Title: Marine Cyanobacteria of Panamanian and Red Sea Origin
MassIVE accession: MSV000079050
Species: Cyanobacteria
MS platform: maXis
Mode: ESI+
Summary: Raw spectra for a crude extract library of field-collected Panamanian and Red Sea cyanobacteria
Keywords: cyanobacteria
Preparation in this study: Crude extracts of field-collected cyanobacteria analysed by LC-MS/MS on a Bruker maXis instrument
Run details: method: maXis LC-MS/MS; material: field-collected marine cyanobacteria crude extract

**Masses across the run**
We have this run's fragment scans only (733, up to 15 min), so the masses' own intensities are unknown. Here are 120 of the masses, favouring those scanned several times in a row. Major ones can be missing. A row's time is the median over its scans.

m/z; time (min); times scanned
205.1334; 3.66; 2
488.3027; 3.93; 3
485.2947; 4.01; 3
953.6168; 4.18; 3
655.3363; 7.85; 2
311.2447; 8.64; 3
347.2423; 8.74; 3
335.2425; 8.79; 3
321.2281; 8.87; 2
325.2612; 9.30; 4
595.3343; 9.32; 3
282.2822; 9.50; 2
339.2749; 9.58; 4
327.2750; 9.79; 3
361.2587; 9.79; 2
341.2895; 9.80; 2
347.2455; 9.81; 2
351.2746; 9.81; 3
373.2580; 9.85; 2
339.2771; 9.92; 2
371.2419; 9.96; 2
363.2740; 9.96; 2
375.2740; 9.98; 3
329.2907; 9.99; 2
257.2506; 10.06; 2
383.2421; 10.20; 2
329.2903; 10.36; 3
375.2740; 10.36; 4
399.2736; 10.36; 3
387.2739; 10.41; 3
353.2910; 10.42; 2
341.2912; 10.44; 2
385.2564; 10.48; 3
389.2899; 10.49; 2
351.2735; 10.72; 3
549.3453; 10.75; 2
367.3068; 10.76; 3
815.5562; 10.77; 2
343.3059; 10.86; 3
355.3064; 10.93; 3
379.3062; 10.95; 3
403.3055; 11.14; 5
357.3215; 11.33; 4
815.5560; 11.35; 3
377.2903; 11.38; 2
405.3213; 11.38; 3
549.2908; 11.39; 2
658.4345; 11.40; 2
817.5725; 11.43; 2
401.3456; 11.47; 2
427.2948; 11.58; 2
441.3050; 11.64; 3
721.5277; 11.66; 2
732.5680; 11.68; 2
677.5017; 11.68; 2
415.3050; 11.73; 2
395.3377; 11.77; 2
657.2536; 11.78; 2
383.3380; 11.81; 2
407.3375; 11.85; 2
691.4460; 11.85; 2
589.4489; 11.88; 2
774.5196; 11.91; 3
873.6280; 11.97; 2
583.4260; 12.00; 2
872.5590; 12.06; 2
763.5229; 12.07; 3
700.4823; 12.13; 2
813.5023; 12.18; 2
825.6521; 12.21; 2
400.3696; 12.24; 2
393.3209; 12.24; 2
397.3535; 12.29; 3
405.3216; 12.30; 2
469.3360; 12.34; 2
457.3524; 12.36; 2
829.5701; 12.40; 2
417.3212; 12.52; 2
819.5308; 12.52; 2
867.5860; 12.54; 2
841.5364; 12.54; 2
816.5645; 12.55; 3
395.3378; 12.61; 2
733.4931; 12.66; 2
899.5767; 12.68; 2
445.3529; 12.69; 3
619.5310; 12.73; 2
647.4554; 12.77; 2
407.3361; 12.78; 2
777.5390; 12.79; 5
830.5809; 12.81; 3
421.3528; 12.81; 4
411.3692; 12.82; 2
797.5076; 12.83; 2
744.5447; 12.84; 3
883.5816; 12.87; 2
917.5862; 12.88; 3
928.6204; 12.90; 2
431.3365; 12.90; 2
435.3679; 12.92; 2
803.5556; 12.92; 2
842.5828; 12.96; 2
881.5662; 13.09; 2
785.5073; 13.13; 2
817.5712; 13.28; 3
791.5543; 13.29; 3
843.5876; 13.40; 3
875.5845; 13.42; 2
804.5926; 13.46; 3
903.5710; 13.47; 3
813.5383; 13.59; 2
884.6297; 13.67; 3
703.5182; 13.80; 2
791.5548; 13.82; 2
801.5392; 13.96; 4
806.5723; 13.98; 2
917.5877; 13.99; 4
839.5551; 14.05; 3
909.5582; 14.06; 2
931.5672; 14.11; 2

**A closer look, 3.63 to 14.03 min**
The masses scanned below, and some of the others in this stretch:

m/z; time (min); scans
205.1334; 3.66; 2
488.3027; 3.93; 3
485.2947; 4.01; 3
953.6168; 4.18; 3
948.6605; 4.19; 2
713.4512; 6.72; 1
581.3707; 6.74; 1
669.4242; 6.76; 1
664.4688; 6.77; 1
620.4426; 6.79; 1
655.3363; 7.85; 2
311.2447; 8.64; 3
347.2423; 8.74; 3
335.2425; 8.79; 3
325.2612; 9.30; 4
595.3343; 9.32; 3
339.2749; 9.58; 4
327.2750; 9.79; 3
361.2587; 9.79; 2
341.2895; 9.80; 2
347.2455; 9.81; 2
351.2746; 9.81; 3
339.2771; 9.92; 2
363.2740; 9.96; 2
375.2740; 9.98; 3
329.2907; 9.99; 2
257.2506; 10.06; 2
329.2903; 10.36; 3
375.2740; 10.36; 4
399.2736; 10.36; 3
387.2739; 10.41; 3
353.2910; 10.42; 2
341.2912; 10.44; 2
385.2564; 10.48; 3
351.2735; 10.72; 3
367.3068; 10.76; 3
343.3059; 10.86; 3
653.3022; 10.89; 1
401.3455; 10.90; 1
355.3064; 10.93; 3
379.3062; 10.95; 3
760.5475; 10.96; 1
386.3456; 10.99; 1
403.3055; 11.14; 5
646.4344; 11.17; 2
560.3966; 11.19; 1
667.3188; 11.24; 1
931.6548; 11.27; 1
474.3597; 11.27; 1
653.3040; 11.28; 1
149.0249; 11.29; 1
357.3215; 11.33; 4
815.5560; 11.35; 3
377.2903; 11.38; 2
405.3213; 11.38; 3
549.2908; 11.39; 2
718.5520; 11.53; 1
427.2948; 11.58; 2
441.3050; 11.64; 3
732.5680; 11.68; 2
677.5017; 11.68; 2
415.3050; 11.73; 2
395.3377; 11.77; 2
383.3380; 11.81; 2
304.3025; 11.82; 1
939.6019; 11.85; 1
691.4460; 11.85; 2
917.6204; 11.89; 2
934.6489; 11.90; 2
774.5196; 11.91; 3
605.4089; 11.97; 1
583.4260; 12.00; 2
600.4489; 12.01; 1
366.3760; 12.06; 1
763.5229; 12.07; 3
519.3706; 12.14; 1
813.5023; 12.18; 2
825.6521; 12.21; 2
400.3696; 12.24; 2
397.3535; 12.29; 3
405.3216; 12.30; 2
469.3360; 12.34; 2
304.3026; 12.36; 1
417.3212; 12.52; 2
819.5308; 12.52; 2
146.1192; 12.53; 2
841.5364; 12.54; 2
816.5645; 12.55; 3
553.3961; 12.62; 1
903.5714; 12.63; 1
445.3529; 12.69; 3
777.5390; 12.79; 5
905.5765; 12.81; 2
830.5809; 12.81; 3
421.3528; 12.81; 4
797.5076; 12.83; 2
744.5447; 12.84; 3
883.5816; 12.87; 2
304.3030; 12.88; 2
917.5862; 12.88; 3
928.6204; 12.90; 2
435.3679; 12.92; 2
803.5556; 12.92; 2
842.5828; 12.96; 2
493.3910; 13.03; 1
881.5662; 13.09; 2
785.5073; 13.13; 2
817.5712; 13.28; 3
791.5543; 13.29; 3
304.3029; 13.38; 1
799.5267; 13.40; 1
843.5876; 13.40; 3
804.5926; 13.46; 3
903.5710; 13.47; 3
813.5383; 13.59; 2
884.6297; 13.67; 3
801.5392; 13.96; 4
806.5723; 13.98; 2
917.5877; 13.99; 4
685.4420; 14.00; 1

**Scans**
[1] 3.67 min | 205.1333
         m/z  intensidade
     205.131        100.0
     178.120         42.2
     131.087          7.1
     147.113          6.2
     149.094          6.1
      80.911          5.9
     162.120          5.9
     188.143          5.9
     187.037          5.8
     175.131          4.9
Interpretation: Best ion formula, uncertain: C10H18N2NaO+. A better scan would help confirm this. Confidence 0.89.
Assigned peaks: 205.131: C10H18N2NaO+ precursor; 178.120: C9H17NNaO+ (HCN lost); 131.087: C10H11+

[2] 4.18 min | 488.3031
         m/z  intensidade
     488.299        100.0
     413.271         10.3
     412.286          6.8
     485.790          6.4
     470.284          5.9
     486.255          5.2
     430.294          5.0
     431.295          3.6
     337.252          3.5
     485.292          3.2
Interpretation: Tentatively glycocholic acid, CC(CCC(=O)NCC(=O)O)C1CCC2C3C(O)CC4CC(O)CCC4(C)C3CC(O)C12C or a related isomer (C26H43NO6, [M+Na]+). Confidence 0.56.
Assigned peaks: 488.299: C26H43NNaO6+ precursor; 470.284: C26H41NNaO5+ (H2O lost)

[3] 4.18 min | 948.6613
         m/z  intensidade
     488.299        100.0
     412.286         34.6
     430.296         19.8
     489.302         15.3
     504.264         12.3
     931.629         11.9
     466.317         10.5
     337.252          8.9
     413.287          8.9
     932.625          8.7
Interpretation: Best ion formula, uncertain: C52H90N3O12+. Another ion of the same compound would help confirm this. Confidence 0.70.
Assigned peaks: 932.625: C51H86N3O12+ (CH4 lost); 931.629: C52H87N2O12+ (NH3 lost)

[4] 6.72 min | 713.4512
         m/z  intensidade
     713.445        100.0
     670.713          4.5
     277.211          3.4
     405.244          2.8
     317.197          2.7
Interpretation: Best ion formula, uncertain: C36H66NaO12+. Another ion of the same compound would help confirm this. Confidence 0.72.
Assigned peaks: 713.445: C36H66NaO12+ precursor; 277.211: C16H30NaO2+

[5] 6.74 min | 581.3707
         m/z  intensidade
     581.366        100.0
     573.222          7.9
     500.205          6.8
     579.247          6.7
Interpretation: Best ion formula, uncertain: C30H54NaO9+. A better scan would help confirm this.

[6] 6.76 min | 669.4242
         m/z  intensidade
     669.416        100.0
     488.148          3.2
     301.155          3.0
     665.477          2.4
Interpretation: Composition C34H62NaO11+; not identified further. Another ion of the same compound would help confirm this.

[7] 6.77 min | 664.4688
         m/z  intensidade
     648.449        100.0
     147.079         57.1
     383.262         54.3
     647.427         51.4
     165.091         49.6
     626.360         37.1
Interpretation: C34H66NO11+; most likely C34H62O11 as [M+NH4]+. No structure assigned. A better scan would help confirm this. Confidence 0.74.
Chance of each structure for C34H62O11 [M+NH4]+: 42% Oxtoxynol-10, CC(C)(C)CC(C)(C)c1ccc(OCCOCCOCCOCCOCCOCCOCCOCCOCCOCCO)cc1; 7% CCCCCCCCc1ccc(OCCOCCOCCOCCOCCOCCOCCOCCOCCOCCO)cc1; 3% CCCCCC(C)(C)c1ccc(OCCOCCOCCOCCOCCOCCOCCOCCOCCOCCO)cc1; 48% none of these
Assigned peaks: 383.262: C18H39O8+; 165.091: C10H13O2+; 147.079: C10H11O+

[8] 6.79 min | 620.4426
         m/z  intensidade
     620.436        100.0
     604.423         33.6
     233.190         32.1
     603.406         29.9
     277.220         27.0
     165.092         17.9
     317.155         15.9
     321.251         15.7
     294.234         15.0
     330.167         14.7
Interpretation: Best ion formula, uncertain: C32H62NO10+. Confidence 0.51.
Assigned peaks: 620.436: C32H62NO10+ precursor; 603.406: C32H59O10+ (NH3 lost); 317.155: C22H21O2+; 233.190: C16H25O+; 165.092: C10H13O2+

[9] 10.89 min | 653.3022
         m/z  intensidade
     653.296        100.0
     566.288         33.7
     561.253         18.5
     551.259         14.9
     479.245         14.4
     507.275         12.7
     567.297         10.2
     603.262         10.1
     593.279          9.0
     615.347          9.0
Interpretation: Best ion formula, uncertain: C37H41N4O7+. A better scan would help confirm this. Confidence 0.71.
Assigned peaks: 653.296: C37H41N4O7+ precursor; 603.262: C36H35N4O5+; 593.279: C35H37N4O5+ (C2H4O2 lost); 567.297: C34H39N4O4+ (C3H2O3 lost); 561.253: C34H33N4O4+ (C3H8O3 lost)

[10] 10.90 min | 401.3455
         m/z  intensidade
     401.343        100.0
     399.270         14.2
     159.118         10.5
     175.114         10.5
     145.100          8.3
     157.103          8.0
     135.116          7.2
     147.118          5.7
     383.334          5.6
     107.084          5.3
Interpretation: Best ion formula, uncertain: C27H45O2+. A better scan would help confirm this. Confidence 0.71.
Chance of each structure for C27H44O2 [M+H]+: 14% alfacalcidol, C=C1C(=CC=C2CCCC3(C)C2CCC3C(C)CCCC(C)C)CC(O)CC1O; 5% 7-Dehydrocholesterol 5,6-oxide, CC(C)CCCC(C)C1CCC2C3=CC4OC45CC(O)CCC5(C)C3CCC21C; 4% 7-Oxocholesterol, CC(C)CCCC(C)C1CCC2C3C(=O)C=C4CC(O)CCC4(C)C3CCC12C; 77% none of these
Assigned peaks: 401.343: C27H45O2+ precursor; 383.334: C27H43O+ (H2O lost); 159.118: C12H15+; 157.103: C12H13+; 147.118: C11H15+; 145.100: C11H13+; 135.116: C10H15+; 107.084: C8H11+

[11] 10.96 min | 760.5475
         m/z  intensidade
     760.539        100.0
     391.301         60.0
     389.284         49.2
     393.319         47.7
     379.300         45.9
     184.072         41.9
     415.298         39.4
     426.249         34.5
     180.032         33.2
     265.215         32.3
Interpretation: Best ion formula, uncertain: C41H79NO9P+.
Assigned peaks: 265.215: C17H29O2+; 184.072: C5H15NO4P+

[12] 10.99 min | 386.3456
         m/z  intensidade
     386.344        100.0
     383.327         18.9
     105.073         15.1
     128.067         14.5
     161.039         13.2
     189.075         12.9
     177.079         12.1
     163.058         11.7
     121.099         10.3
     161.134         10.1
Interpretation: Best ion formula, uncertain: C26H44NO+. A better scan would help confirm this.

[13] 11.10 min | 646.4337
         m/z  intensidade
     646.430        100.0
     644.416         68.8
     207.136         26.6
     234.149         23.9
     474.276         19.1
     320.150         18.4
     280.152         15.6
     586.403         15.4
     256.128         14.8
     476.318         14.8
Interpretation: Best ion formula, uncertain: C35H61NNaO8+. A better scan would help confirm this. Confidence 0.58.
Assigned peaks: 646.430: C35H61NNaO8+ precursor; 586.403: C33H57NNaO6+ (C2H4O2 lost)

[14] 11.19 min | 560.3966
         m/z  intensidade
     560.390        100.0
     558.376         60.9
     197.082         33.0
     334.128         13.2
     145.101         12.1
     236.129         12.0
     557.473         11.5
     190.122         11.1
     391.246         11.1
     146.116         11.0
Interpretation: Best ion formula, uncertain: C31H55NNaO6+. A better scan would help confirm this. Confidence 0.63.
Assigned peaks: 560.390: C31H55NNaO6+ precursor; 334.128: C15H21NNaO6+; 236.129: C13H18NO3+; 197.082: C10H13O4+; 146.116: C7H16NO2+; 145.101: C11H13+

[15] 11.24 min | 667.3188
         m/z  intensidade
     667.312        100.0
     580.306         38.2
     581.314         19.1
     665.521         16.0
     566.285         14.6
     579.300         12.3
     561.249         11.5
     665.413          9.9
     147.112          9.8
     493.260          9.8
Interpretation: Best ion formula, uncertain: C38H43N4O7+. A better scan would help confirm this. Confidence 0.74.
Chance of each structure for C38H42N4O7 [M+H]+: 28% C=Cc1c(C)c2cc3nc(c4c5nc(cc6[nH]c(cc1[nH]2)c(C)c6CC)C(C)=C5C(=O)OC4(O)C(=O)OCC)C(CCC(=O)OCC)C3C; 4% COC(=O)CCC1=C(C)C2=NC1=CC1=NC(=Cc3[nH]c(c(=C(C)O)c3C)=CC3=NC(=C2)C(CCC(=O)OC)=C3C)C(C)=C1CCC(=O)OC; 3% CCOC(=O)CC(O)=c1c(C)c2[nH]c1=CC1=NC(=CC3=NC(=CC4=NC(=C2)C(C)=C4CCC(=O)OC)C(CCC(=O)OC)=C3C)C(C)=C1C; 65% none of these
Assigned peaks: 667.312: C38H43N4O7+ precursor; 581.314: C35H41N4O4+ (C3H2O3 lost); 561.249: C34H33N4O4+ (C4H10O3 lost); 147.112: C6H15N2O2+

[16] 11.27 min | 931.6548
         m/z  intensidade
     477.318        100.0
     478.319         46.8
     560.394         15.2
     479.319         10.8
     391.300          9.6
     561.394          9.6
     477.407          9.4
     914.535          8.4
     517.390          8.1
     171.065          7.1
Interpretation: Best ion formula, uncertain: C52H92NaO12+. Another ion of the same compound would help confirm this. Confidence 0.67.
Assigned peaks: 171.065: C8H11O4+

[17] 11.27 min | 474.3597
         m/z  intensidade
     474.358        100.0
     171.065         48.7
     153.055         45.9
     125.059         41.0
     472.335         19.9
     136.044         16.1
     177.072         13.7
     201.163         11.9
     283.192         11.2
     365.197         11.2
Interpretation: Best ion formula, uncertain: C29H48NO4+. A better scan would help confirm this.

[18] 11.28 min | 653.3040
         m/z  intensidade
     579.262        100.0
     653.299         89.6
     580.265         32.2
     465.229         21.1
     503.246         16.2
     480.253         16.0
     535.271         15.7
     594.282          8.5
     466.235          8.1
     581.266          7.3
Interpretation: C37H41N4O7+; most likely C37H40N4O7 as [M+H]+. No structure assigned. Confidence 0.77.
Chance of each structure for C37H40N4O7 [M+H]+: 13% C=Cc1c2[nH]c(c1C)C=C1N=C(C(=C(O)C(=O)OC)C3=NC(=CC4=NC(=C2)C(C)=C4CC)C(C)=C3C(=O)OC)C(CCC(=O)OC)C1C; 87% none of these
Assigned peaks: 653.299: C37H41N4O7+ precursor; 579.262: C34H35N4O5+ (C3H6O2 lost)

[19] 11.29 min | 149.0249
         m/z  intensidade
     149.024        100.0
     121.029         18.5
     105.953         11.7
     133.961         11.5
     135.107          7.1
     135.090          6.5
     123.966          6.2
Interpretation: Reads as inorganic or metal-containing ion. Confidence 0.80.

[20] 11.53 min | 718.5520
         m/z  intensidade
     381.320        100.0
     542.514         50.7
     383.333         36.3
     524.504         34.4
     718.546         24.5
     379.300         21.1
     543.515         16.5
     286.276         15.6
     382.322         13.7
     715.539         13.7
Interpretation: Tentatively CCCCCCCCCCCCCCCC(O)C(COC1OC(C(=O)O)C(O)C(O)C1O)NC(=O)C(O)CCCCCCCCCCCCC or a related isomer (C39H75NO10, [M+H]+). A better scan would help confirm this. Confidence 0.59.
Assigned peaks: 718.546: C39H76NO10+ precursor; 542.514: C33H68NO4+ (C6H8O6 lost); 524.504: C33H66NO3+ (C6H10O7 lost); 383.333: C27H43O+; 381.320: C27H41O+; 379.300: C27H39O+; 286.276: C17H36NO2+

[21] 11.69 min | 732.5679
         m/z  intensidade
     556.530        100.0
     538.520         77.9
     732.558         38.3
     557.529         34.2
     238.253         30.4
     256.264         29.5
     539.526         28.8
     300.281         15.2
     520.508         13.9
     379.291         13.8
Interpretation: Best ion formula, uncertain: C40H78NO10+. A better scan would help confirm this. Confidence 0.50.
Chance of each structure for C40H77NO10 [M+H]+: 10% CCCCCCCCCCCCCCCC(O)C(COC1OC(C(=O)O)C(O)C(O)C1O)NC(=O)C(O)CCCCCCCCCCCCCC (in silico); 90% none of these
Assigned peaks: 732.558: C40H78NO10+ precursor; 557.529: C38H69O2+; 556.530: C34H70NO4+ (C6H8O6 lost); 538.520: C34H68NO3+ (C6H10O7 lost); 520.508: C34H66NO2+; 256.264: C16H34NO+; 238.253: C16H32N+

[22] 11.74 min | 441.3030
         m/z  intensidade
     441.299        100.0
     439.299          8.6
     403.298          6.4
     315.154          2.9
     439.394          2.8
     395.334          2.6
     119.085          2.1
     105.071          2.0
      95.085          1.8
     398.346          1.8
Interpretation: Reads as siloxane background ion. A better scan would help confirm this. Confidence 0.89.

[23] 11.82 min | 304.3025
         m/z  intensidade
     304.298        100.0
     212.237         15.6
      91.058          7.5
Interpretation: Tentatively Benzododecinium, CCCCCCCCCCCC[N+](C)(C)Cc1ccccc1 or a related isomer (C21H38N, [M]+). A better scan would help confirm this. Confidence 0.58.
Assigned peaks: 304.298: C21H38N+ precursor; 212.237: C14H30N+ (C7H8 lost)

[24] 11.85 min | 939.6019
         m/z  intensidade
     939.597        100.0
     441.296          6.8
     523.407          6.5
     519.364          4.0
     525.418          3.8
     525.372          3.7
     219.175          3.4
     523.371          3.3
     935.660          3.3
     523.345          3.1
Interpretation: C56H84NaO10+; most likely C56H84O10 as [M+Na]+. No structure assigned. A better scan would help confirm this. Confidence 0.75.
Chance of each structure for C56H84O10 [M+Na]+: 31% CC(C)(C)c1cc(CCC(=O)OCC(CO)(COC(=O)CCc2cc(C(C)(C)C)c(O)c(C(C)(C)C)c2)COC(=O)CCc2cc(C(C)(C)C)c(O)c(C(C)(C)C)c2)cc(C(C)(C)C)c1O; 5% COCC(COC(=O)CCc1cc(C(C)C)c(O)c(C(C)(C)C)c1)(COC(=O)CCc1cc(C(C)(C)C)c(O)c(C(C)(C)C)c1)COC(=O)CCc1cc(C(C)(C)C)c(O)c(C(C)(C)C)c1; 64% none of these
Assigned peaks: 939.597: C56H84NaO10+ precursor; 523.407: C33H56NaO3+; 523.371: C32H52NaO4+; 219.175: C15H23O+

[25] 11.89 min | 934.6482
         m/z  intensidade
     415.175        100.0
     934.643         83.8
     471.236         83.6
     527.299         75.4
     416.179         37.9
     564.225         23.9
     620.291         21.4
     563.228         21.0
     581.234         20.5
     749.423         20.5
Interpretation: Elutes with scan 24, and the two masses fit one molecule, C56H84O10, as [M+Na]+ there and [M+NH4]+ here. So this ion is probably C56H88NO10+.
Assigned peaks: 934.643: C56H88NO10+ precursor; 749.423: C44H61O10+ (C12H27N lost); 581.234: C32H37O10+; 527.299: C31H43O7+; 415.175: C23H27O7+

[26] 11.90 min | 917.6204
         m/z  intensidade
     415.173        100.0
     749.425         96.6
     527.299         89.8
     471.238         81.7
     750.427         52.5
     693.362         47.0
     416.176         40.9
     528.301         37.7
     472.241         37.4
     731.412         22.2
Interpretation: Elutes with scan 24, and together they fit one molecule, C56H84O10, as [M+Na]+ there and [M+H]+ here. [M+H]+ of C56H84O10; best candidate, uncertain: CC(C)(C)c1cc(CCC(=O)OCC(CO)(COC(=O)CCc2cc(C(C)(C)C)c(O)c(C(C)(C)C)c2)COC(=O)CCc2cc(C(C)(C)C)c(O)c(C(C)(C)C)c2)cc(C(C)(C)C)c1O. Confidence 0.57.
Chance of each structure for C56H84O10 [M+H]+: 57% CC(C)(C)c1cc(CCC(=O)OCC(CO)(COC(=O)CCc2cc(C(C)(C)C)c(O)c(C(C)(C)C)c2)COC(=O)CCc2cc(C(C)(C)C)c(O)c(C(C)(C)C)c2)cc(C(C)(C)C)c1O; 43% none of these
Assigned peaks: 749.425: C44H61O10+ (C12H24 lost); 731.412: C44H59O9+ (C12H26O lost); 693.362: C40H53O10+; 527.299: C31H43O7+

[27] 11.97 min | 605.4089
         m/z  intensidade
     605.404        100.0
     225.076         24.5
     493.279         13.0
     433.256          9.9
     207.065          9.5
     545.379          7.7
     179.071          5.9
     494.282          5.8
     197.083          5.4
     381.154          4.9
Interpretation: Best ion formula, uncertain: C33H58NaO8+. Confidence 0.63.
Assigned peaks: 605.404: C33H58NaO8+ precursor; 545.379: C31H54NaO6+ (C2H4O2 lost); 493.279: C25H42NaO8+ (C8H16 lost); 433.256: C23H38NaO6+ (C10H20O2 lost); 381.154: C17H26NaO8+; 225.076: C11H13O5+; 197.083: C10H13O4+; 179.071: C10H11O3+

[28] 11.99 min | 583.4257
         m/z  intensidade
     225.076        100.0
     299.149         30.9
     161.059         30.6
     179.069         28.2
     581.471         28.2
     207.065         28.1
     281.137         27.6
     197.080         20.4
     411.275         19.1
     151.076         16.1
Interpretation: Best ion formula, uncertain: C33H59O8+. Another ion of the same compound would help confirm this. Confidence 0.64.
Assigned peaks: 411.275: C23H39O6+ (C10H20O2 lost); 299.149: C15H23O6+; 281.137: C15H21O5+; 225.076: C11H13O5+; 207.065: C11H11O4+; 197.080: C10H13O4+; 179.069: C10H11O3+; 161.059: C10H9O2+; 151.076: C9H11O2+

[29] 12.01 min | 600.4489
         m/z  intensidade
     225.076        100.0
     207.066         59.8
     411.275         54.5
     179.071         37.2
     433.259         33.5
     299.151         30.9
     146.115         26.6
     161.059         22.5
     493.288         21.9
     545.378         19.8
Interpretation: Best ion formula, uncertain: C33H62NO8+. Another ion of the same compound would help confirm this. Confidence 0.70.
Assigned peaks: 411.275: C23H39O6+ (C10H23NO2 lost); 225.076: C11H13O5+; 207.066: C11H11O4+; 179.071: C10H11O3+; 161.059: C10H9O2+

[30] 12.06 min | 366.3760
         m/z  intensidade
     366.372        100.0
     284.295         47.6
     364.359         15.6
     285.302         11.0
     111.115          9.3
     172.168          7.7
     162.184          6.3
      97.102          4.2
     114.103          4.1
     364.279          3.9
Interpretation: Tentatively N-cyclohexyloctadecanamide, CCCCCCCCCCCCCCCCCC(=O)NC1CCCCC1 or a related isomer (C24H47NO, [M+H]+). Confidence 0.52.
Assigned peaks: 366.372: C24H48NO+ precursor; 284.295: C18H38NO+ (C6H10 lost); 172.168: C10H22NO+ (C14H26 lost); 111.115: C8H15+; 97.102: C7H13+

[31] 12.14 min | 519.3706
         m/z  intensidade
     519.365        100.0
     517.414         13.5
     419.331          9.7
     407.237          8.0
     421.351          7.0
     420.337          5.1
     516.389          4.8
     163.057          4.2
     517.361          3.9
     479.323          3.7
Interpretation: Best ion formula, uncertain: C29H52NaO6+. A better scan would help confirm this.

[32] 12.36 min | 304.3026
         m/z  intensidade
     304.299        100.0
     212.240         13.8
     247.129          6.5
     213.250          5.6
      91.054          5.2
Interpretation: Best ion formula, uncertain: C21H38N+. Confidence 0.90. Likely class: Benzene and substituted derivatives.
Assigned peaks: 304.299: C21H38N+ precursor; 212.240: C14H30N+ (C7H8 lost); 91.054: C7H7+

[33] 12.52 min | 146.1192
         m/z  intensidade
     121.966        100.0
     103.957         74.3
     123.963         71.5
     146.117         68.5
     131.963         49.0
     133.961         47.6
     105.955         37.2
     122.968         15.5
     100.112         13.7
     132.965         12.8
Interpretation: Reads as inorganic or metal-containing ion. Confidence 0.80.

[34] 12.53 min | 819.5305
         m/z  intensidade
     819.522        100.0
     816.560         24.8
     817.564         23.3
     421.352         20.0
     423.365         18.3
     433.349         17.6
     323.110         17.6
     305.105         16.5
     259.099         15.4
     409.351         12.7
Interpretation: Best ion formula, uncertain: C44H76NaO12+. A better scan would help confirm this. Confidence 0.72.
Assigned peaks: 819.522: C44H76NaO12+ precursor; 423.365: C30H47O+; 409.351: C29H45O+; 259.099: C15H15O4+

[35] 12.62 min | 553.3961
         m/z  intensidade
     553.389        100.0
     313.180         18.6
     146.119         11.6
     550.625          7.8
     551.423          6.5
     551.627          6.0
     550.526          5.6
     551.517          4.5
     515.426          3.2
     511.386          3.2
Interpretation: Best ion formula, uncertain: C30H58NaO5S+. A better scan would help confirm this.

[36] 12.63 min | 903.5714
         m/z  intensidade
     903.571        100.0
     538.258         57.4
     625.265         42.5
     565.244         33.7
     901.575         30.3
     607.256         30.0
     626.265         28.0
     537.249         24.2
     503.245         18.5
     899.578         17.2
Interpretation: Tentatively C=Cc1c(C)c2cc3nc(c4c5nc(cc6[nH]c(cc1[nH]2)c(C)c6CC)C(C)=C5C(=O)OC4(O)C(=O)OC)C(CCC(=O)OCC=C(C)CCCC(C)CCCC(C)CCCC(C)C)C3C or a related isomer (C55H74N4O7, [M+H]+). A better scan would help confirm this. Confidence 0.50.
Assigned peaks: 903.571: C55H75N4O7+ precursor; 625.265: C35H37N4O7+; 607.256: C35H35N4O6+; 565.244: C33H33N4O5+; 537.249: C32H33N4O4+

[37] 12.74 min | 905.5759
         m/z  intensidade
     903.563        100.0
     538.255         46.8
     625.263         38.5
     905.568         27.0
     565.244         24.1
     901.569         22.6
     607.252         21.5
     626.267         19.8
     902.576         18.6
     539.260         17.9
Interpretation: Best ion formula, uncertain: C55H75N4O7+. What was isolated is the M+2 isotope of that ion. Confidence 0.64.

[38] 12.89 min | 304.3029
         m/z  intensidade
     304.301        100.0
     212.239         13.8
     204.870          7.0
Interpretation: Best ion formula, uncertain: C21H38N+. A better scan would help confirm this. Confidence 0.80.
Assigned peaks: 304.301: C21H38N+ precursor; 212.239: C14H30N+ (C7H8 lost)

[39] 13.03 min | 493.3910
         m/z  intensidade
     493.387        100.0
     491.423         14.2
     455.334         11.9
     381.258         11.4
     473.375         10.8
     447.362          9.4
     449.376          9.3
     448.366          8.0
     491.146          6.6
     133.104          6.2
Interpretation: Best ion formula, uncertain: C28H54NaO5+. A better scan would help confirm this.

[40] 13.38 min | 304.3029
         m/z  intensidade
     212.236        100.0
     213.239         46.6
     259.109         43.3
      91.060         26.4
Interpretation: Tentatively Benzododecinium, CCCCCCCCCCCC[N+](C)(C)Cc1ccccc1 or a related isomer (C21H38N, [M]+).

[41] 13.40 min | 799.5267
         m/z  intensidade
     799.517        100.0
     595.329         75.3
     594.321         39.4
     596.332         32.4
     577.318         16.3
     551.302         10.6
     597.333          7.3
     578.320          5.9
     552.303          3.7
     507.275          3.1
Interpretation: Best ion formula, uncertain: C51H67N4O4+. Confidence 0.66. Likely class: Tetrapyrroles and derivatives.
Chance of each structure for C51H66N4O4 [M+H]+: 33% CCCC1=C(C)C2=NC1=CC1=C(CC)C3=C(O)CC(=C4NC(=C(C)C5=NC(=C2)C(C(C)O)=C5C)C(C)C4CCC(=O)OCC=C(C)CCC=C(C)CCC=C(C)C)C3=N1; 17% CCC1=C2C=C3N=C(C=C4N=C(C=C5NC(=C6CC(O)=C1C6=N2)C(CCC(=O)OCC=C(C)CCC=C(C)CCC=C(C)C)C5C)C(C)=C4C(C)O)C(C)=C3CC(C)C; 10% CC(C)=CCCC(C)=CCCC(C)=CCOC(=O)CCC1C2=C3CC(O)=C4C3=NC(=C4C)C=C3N=C(C=C4N=C(C(C)=C4C(C)O)C(C)=C(N2)C1C)C(C)=C3CC(C)C; 40% none of these
Assigned peaks: 799.517: C51H67N4O4+ precursor; 577.318: C36H41N4O3+

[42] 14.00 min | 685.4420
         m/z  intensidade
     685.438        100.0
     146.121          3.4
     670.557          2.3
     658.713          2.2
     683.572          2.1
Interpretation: Composition C42H63NaO4P+; not identified further. Another ion of the same compound would help confirm this.

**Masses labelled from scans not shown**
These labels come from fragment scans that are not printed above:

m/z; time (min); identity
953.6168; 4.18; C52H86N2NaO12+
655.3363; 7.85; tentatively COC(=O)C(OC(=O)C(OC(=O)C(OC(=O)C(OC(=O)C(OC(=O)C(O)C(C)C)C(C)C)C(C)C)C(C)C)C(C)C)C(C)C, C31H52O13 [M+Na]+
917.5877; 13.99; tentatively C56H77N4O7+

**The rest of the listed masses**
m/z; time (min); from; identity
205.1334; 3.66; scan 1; tentatively C10H18N2NaO+
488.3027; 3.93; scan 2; tentatively glycocholic acid or an isomer, C26H43NO6 [M+Na]+
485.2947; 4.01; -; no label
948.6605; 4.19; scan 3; tentatively C52H90N3O12+
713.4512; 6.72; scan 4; tentatively C36H66NaO12+, in a PEG-type series, so probably a contaminant
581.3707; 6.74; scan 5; tentatively C30H54NaO9+, in a PEG-type series, so probably a contaminant
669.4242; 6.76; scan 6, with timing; probably [M+Na]+ of the molecule that gives 664.4688 (C34H62O11)
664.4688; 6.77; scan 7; probably C34H62O11 [M+NH4]+
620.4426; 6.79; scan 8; tentatively C32H62NO10+
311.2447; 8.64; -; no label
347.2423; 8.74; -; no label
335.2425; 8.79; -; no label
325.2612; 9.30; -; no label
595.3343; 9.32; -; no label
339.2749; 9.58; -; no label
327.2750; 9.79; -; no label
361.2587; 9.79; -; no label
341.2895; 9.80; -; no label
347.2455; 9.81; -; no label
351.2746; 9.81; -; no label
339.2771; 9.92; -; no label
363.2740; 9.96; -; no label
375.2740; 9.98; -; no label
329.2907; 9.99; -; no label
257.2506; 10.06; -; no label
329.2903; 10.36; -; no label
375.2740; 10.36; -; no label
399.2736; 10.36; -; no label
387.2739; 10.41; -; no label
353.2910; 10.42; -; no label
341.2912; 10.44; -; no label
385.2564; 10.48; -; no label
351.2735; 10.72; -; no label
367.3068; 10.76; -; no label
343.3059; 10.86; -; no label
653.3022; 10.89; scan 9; tentatively C37H41N4O7+
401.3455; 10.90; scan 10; tentatively C27H45O2+
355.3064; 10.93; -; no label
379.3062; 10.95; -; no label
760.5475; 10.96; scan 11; tentatively C41H79NO9P+
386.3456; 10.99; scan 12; tentatively C26H44NO+
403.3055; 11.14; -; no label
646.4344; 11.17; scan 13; tentatively C35H61NNaO8+
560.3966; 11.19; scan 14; tentatively C31H55NNaO6+
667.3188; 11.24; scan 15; tentatively C38H43N4O7+
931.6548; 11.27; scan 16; tentatively C52H92NaO12+
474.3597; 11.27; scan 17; tentatively C29H48NO4+
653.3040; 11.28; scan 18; probably C37H40N4O7 [M+H]+
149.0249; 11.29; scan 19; probably an inorganic or metal-containing ion
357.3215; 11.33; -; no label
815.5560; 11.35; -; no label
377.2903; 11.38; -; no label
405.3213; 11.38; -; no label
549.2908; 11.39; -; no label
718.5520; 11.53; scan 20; tentatively CCCCCCCCCCCCCCCC(O)C(COC1OC(C(=O)O)C(O)C(O)C1O)NC(=O)C(O)CCCCCCCCCCCCC or an isomer, C39H75NO10 [M+H]+
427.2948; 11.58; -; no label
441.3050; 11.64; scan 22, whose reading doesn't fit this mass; no label
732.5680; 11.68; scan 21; tentatively C40H78NO10+
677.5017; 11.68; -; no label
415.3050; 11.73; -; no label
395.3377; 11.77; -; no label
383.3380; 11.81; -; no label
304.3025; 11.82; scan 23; tentatively Benzododecinium or an isomer, C21H38N [M]+, usually a lab contaminant
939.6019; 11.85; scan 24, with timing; probably [M+Na]+ of the molecule that gives 917.6204 (C56H84O10), usually a lab contaminant
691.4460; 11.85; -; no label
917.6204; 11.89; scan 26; tentatively CC(C)(C)c1cc(CCC(=O)OCC(CO)(COC(=O)CCc2cc(C(C)(C)C)c(O)c(C(C)(C)C)c2)COC(=O)CCc2cc(C(C)(C)C)c(O)c(C(C)(C)C)c2)cc(C(C)(C)C)c1O, C56H84O10 [M+H]+, usually a lab contaminant
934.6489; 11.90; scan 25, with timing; probably [M+NH4]+ of the molecule that gives 917.6204 (C56H84O10), usually a lab contaminant
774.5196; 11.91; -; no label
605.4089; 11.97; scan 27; tentatively C33H58NaO8+
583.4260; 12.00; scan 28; tentatively C33H59O8+
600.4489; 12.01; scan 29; tentatively C33H62NO8+
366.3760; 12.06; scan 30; tentatively N-cyclohexyloctadecanamide or an isomer, C24H47NO [M+H]+, usually a lab contaminant
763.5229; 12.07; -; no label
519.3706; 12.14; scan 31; tentatively C29H52NaO6+
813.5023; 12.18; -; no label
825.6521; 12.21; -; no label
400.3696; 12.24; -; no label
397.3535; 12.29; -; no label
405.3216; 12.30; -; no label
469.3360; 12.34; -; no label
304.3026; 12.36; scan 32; tentatively C21H38N+
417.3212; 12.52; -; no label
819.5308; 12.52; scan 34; tentatively C44H76NaO12+
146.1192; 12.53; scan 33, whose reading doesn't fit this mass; no label
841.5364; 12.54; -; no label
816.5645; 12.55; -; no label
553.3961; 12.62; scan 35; tentatively C30H58NaO5S+
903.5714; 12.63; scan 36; tentatively C=Cc1c(C)c2cc3nc(c4c5nc(cc6[nH]c(cc1[nH]2)c(C)c6CC)C(C)=C5C(=O)OC4(O)C(=O)OC)C(CCC(=O)OCC=C(C)CCCC(C)CCCC(C)CCCC(C)C)C3C or an isomer, C55H74N4O7 [M+H]+
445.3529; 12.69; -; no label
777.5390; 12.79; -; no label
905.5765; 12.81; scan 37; perhaps an isotope peak of C55H75N4O7+
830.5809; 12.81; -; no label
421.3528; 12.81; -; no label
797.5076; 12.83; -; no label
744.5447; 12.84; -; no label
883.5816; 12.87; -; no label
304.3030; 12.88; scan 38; tentatively C21H38N+
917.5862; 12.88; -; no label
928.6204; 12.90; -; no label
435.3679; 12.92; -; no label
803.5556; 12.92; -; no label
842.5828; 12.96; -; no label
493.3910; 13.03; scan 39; tentatively C28H54NaO5+
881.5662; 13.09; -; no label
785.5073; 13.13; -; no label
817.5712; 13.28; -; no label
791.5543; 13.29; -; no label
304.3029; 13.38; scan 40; tentatively Benzododecinium or an isomer, C21H38N [M]+, usually a lab contaminant
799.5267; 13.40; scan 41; tentatively C51H67N4O4+
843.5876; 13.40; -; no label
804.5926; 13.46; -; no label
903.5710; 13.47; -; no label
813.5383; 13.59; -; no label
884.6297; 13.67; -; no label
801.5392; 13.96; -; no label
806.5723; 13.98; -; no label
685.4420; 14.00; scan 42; probably C42H63NaO4P+

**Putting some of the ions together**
- At 6.77 min, 2 masses probably come from one molecule, C34H62O11: 664.4688 [M+NH4]+ and 669.4242 [M+Na]+.
- At 11.89 min, 3 masses probably come from one molecule, tentatively CC(C)(C)c1cc(CCC(=O)OCC(CO)(COC(=O)CCc2cc(C(C)(C)C)c(O)c(C(C)(C)C)c2)COC(=O)CCc2cc(C(C)(C)C)c(O)c(C(C)(C)C)c2)cc(C(C)(C)C)c1O (C56H84O10), usually a lab contaminant: 917.6204 [M+H]+, 939.6019 [M+Na]+ and 934.6489 [M+NH4]+.